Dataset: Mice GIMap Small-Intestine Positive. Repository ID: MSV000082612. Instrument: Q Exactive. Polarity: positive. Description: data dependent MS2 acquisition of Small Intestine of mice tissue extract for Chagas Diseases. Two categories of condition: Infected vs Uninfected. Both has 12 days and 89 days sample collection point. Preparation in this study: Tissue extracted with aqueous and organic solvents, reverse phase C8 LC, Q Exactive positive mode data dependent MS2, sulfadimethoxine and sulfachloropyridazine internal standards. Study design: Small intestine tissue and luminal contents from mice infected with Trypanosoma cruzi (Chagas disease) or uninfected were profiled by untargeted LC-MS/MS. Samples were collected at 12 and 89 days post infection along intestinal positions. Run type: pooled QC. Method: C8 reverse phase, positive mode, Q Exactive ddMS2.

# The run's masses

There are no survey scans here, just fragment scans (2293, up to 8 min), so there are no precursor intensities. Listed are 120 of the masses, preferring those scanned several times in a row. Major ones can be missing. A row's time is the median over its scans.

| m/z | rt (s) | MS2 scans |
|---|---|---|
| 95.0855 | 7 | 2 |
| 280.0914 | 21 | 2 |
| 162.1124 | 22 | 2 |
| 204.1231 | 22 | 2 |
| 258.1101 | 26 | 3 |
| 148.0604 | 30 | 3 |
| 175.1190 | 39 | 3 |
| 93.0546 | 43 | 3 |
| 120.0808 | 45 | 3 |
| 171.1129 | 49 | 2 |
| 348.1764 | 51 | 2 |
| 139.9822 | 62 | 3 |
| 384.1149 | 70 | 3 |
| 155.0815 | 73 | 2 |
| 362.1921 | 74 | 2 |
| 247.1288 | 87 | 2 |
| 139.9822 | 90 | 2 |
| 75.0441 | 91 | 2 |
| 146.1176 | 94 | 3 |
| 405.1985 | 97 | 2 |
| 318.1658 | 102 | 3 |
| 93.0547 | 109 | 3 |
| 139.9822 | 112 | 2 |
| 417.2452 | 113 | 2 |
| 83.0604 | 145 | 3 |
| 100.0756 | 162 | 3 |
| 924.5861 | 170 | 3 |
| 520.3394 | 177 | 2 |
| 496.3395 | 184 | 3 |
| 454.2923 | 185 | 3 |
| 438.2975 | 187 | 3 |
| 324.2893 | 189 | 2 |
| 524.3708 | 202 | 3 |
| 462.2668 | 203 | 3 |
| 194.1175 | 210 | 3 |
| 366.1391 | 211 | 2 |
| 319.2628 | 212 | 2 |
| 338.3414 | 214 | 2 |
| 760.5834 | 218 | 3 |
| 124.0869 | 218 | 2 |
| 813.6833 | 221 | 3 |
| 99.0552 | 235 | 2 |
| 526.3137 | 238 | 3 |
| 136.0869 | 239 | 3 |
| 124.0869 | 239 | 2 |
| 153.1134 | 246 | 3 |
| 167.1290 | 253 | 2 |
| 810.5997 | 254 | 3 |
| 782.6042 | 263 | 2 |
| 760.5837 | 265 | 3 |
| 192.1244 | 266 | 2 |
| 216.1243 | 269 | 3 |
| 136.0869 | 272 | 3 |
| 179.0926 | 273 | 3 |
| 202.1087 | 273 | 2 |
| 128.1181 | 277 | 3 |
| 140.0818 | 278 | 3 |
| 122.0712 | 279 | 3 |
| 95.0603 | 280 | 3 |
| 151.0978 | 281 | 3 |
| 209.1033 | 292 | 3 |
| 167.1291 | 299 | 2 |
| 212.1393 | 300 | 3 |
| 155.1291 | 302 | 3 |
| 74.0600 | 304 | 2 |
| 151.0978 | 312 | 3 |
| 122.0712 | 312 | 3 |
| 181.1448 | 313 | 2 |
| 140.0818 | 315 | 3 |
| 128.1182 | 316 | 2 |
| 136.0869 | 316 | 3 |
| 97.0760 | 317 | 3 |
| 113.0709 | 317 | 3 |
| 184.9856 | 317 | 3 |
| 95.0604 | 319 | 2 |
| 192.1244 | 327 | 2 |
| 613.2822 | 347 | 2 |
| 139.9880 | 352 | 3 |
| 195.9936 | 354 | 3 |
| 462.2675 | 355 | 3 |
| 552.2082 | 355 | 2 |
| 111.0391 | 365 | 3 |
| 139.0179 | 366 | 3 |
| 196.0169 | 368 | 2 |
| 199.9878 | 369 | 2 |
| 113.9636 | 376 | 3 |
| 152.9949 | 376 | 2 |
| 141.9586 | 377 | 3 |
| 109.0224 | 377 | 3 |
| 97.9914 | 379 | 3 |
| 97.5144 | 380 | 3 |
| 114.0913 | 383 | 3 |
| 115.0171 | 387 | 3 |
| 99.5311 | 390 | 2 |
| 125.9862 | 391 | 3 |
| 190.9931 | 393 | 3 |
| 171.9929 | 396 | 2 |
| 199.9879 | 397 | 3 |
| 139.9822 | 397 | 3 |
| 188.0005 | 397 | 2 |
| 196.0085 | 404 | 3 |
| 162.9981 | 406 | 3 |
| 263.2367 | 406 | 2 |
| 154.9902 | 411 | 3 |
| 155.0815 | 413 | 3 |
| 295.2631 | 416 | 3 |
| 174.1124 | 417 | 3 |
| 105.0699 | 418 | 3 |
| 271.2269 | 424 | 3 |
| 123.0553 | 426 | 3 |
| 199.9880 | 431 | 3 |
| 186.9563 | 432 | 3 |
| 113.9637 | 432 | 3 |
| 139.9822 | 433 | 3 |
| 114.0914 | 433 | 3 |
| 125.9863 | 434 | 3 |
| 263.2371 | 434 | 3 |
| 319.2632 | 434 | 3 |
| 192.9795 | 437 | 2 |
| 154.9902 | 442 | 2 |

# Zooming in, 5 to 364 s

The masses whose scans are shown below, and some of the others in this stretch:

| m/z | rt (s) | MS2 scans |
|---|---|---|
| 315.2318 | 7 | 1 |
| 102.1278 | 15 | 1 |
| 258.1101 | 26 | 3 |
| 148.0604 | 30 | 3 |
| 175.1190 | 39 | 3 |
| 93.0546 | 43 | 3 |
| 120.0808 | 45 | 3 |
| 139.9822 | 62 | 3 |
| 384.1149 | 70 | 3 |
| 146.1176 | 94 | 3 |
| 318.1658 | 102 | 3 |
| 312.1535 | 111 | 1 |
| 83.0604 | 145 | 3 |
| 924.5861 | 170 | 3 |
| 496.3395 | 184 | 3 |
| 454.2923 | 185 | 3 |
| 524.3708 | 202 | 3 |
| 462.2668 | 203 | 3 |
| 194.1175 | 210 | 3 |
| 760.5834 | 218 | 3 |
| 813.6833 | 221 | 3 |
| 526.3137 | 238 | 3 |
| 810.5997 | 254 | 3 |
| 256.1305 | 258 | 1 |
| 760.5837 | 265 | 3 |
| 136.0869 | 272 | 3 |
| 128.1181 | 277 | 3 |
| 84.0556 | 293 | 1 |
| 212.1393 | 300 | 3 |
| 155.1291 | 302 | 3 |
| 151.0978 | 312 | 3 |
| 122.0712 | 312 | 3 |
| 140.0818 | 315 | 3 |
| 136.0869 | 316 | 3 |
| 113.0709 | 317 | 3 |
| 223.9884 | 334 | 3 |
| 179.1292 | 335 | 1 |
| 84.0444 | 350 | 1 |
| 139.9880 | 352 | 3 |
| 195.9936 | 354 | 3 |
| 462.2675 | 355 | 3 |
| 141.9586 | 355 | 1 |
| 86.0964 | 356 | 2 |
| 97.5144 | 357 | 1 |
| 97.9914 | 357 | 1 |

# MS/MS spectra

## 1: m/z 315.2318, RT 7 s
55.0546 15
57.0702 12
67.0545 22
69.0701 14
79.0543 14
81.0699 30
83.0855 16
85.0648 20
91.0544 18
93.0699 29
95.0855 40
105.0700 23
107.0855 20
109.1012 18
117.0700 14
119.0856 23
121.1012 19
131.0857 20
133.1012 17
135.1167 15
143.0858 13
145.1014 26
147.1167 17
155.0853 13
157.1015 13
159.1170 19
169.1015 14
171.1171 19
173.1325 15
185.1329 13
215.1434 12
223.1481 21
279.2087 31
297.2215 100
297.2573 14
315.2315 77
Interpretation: Composition C21H31O2+; not identified further. Likely class: Steroids and steroid derivatives.
Possible structures (probability):
  16-Dehydropregnenolone, CC(=O)C1=CCC2C3CC=C4CC(O)CCC4(C)C3CCC12C as [M+H]+ (0.17)
  Alfaxalone, CC(=O)C1CCC2C3CCC4CC(O)CCC4(C)C3C(=O)CC12C as [M+H-H2O]+ (0.13)
  7alpha-hydroxypregnenolone, CC(=O)C1CCC2C3C(O)C=C4CC(O)CCC4(C)C3CCC12C as [M+H-H2O]+ (0.08)
  CC(=O)C1CCC2C3CC(O)C4CC(O)CCC4(C)C3=CCC12C as [M+H-H2O]+ (0.03)
  something else (0.59)
Annotated peaks:
  315.2315 C21H31O2+ (precursor)
  297.2215 C21H29O+ loss of H2O
  215.1434 C15H19O+
  185.1329 C14H17+
  173.1325 C13H17+
  171.1171 C13H15+
  169.1015 C13H13+
  159.1170 C12H15+
  157.1015 C12H13+
  155.0853 C12H11+
  147.1167 C11H15+
  145.1014 C11H13+
  143.0858 C11H11+
  135.1167 C10H15+
  133.1012 C10H13+
  131.0857 C10H11+
  121.1012 C9H13+
  119.0856 C9H11+
  117.0700 C9H9+
  109.1012 C8H13+
  107.0855 C8H11+
  105.0700 C8H9+
  95.0855 C7H11+
  93.0699 C7H9+
  91.0544 C7H7+
  85.0648 C5H9O+
  83.0855 C6H11+
  81.0699 C6H9+
  79.0543 C6H7+
  69.0701 C5H9+
  67.0545 C5H7+
  57.0702 C4H9+
  55.0546 C4H7+

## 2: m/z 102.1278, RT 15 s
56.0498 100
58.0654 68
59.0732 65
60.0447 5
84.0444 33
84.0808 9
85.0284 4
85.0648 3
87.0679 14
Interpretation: Ion C6H16N+, likely [M+H]+ of C6H15N; structure open.

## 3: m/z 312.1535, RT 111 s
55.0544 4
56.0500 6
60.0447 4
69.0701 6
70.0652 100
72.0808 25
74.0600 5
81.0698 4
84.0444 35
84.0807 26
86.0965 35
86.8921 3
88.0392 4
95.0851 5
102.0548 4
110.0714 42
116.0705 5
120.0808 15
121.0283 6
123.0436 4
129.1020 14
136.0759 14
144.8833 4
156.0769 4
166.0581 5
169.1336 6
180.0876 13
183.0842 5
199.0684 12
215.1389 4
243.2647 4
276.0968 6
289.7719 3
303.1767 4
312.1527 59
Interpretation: Fragments with one fitting formula: 169.1336 C9H17N2O+, 129.1020 C6H13N2O+, 120.0808 C8H10N+, 110.0714 C5H8N3+, 86.0965 C5H12N+, 84.0807 C5H10N+, 84.0444 C4H6NO+, 72.0808 C4H10N+, 70.0652 C4H8N+, 69.0701 C5H9+, 56.0500 C3H6N+. Possible markers: 120.0808 (phenylalanine immonium), 110.0714 (histidine immonium), 86.0965 (leucine or isoleucine immonium).

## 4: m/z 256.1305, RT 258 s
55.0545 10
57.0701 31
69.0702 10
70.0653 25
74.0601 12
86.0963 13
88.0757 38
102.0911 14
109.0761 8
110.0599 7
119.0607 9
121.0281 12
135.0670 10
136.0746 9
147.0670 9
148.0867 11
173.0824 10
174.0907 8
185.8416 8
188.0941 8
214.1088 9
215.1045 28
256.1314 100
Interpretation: Best ion formula, uncertain: C14H19NNaO2+. Another ion of the same compound would help confirm this.
Annotated peaks:
  256.1314 C14H19NNaO2+ (precursor)
  215.1045 C12H16NaO2+ loss of C2H3N
  174.0907 C11H12NO+ loss of C3H7NaO
  147.0670 C9H9NO+•
  135.0670 C8H9NO+•
  121.0281 C7H5O2+
  110.0599 C6H8NO+
  102.0911 C5H12NO+
  88.0757 C4H10NO+
  86.0963 C5H12N+
  74.0601 C3H8NO+
  70.0653 C4H8N+
  69.0702 C5H9+
  57.0701 C4H9+
  55.0545 C4H7+

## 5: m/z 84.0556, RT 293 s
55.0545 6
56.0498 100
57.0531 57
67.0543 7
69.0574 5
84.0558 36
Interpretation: Best ion formula, uncertain: C3H6N3+. This spectrum alone may not be enough to confirm it.

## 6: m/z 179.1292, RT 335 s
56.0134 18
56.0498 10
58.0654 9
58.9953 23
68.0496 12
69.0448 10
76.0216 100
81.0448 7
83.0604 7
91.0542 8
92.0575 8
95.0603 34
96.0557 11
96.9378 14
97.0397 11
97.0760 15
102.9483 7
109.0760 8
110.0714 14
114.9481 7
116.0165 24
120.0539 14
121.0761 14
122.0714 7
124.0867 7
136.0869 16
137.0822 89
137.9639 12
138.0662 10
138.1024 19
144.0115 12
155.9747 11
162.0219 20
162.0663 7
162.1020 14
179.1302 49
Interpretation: Composition C9H15N4+; not identified further. This scan alone may not settle the call.

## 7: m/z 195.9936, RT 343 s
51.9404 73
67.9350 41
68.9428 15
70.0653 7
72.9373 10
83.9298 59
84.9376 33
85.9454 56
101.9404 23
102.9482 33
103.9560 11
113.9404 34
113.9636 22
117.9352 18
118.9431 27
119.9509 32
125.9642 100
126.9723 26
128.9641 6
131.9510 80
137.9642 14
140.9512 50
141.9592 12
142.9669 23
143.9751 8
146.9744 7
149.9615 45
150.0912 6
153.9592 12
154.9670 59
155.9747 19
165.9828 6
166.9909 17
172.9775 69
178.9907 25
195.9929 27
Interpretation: Likely inorganic or metal-containing ion.

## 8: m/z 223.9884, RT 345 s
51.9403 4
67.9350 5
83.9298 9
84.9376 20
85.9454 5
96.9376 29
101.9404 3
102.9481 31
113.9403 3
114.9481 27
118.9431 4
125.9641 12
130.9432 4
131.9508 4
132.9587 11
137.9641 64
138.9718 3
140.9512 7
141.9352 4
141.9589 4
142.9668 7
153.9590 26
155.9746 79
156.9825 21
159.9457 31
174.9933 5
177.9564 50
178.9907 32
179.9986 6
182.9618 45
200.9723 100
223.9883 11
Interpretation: Likely inorganic or metal-containing ion.

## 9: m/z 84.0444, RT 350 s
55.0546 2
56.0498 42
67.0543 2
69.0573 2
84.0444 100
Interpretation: Ion C4H6NO+, likely [M+H]+ of C4H5NO; structure open.
Annotated peaks:
  84.0444 C4H6NO+ (precursor)
  56.0498 C3H6N+ loss of CO

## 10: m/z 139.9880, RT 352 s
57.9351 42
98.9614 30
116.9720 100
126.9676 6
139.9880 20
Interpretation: Likely inorganic or metal-containing ion. This scan alone may not settle the call.

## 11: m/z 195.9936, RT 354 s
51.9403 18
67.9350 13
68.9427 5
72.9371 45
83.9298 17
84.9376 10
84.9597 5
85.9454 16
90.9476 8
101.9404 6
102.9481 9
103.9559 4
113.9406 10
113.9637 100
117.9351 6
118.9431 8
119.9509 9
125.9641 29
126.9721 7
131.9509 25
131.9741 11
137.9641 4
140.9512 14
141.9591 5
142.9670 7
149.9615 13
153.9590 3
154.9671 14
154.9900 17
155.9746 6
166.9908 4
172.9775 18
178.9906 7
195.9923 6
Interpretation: Likely inorganic or metal-containing ion.

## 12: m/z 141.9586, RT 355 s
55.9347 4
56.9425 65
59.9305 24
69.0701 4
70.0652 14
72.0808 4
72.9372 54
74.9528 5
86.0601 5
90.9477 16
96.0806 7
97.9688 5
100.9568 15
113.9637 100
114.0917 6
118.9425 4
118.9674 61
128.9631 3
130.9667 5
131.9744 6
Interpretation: Likely inorganic or metal-containing ion.

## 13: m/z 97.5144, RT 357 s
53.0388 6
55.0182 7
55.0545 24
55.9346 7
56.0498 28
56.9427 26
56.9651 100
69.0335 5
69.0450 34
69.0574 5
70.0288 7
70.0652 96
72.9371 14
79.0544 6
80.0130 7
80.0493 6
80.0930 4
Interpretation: No confident match or formula.

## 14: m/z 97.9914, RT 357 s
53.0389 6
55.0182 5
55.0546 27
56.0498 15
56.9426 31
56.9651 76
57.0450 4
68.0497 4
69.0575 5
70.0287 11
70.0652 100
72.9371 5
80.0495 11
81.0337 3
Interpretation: Unassigned.

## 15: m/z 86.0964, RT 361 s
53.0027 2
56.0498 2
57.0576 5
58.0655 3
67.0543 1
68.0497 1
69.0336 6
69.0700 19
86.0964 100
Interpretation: Ion C5H12N+, likely [M+H]+ of C5H11N; structure open.
Annotated peaks:
  86.0964 C5H12N+ (precursor)
  69.0700 C5H9+ loss of NH3
  58.0655 C3H8N+ loss of C2H4
  56.0498 C3H6N+ loss of C2H6

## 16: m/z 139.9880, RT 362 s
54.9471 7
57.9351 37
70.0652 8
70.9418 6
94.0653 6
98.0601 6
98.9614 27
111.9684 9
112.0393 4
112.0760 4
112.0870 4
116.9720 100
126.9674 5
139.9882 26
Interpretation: Likely inorganic or metal-containing ion. This scan alone may not settle the call.

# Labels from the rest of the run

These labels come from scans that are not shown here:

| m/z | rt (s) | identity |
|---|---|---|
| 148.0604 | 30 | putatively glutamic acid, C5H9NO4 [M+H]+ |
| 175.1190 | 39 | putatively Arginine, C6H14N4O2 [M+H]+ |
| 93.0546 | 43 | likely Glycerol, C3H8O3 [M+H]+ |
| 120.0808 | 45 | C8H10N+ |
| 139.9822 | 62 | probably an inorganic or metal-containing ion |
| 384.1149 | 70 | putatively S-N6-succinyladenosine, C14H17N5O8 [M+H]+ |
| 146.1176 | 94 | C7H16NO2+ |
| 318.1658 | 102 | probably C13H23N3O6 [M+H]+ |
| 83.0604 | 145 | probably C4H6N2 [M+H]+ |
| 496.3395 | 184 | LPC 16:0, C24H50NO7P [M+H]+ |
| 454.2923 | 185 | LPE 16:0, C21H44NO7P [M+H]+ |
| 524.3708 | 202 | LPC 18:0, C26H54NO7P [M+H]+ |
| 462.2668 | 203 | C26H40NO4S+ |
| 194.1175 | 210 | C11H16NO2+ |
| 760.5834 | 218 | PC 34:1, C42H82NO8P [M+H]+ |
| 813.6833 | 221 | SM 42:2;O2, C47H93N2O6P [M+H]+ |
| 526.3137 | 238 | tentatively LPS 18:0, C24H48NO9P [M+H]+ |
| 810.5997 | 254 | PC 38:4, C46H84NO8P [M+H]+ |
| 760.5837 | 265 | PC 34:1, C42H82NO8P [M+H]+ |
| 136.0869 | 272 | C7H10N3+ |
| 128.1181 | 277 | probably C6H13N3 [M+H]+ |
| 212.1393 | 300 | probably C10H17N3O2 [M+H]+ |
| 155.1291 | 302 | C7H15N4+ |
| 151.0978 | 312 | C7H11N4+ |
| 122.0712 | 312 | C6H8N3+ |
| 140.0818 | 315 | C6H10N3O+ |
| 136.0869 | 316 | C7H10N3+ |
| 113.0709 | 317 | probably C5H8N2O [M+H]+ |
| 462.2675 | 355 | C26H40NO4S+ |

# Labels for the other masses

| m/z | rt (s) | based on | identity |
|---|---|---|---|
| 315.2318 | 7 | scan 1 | C21H31O2+ |
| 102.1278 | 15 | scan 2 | probably C6H15N [M+H]+ |
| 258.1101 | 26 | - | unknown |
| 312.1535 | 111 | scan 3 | unknown |
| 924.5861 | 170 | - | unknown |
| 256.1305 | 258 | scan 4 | tentatively C14H19NNaO2+ |
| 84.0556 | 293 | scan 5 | tentatively C3H6N3+ |
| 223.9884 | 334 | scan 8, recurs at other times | probably an inorganic or metal-containing ion (perhaps background, or a peak's tail) |
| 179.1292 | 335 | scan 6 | probably C9H15N4+ |
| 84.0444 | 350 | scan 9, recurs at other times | probably C4H5NO [M+H]+ (perhaps background, or a peak's tail) |
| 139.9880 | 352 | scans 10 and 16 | probably an inorganic or metal-containing ion |
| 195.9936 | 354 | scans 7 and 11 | probably an inorganic or metal-containing ion |
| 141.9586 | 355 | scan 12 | probably an inorganic or metal-containing ion |
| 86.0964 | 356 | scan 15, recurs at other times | probably C5H11N [M+H]+ (perhaps background, or a peak's tail) |
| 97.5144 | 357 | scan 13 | unknown |
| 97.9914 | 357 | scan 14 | unknown |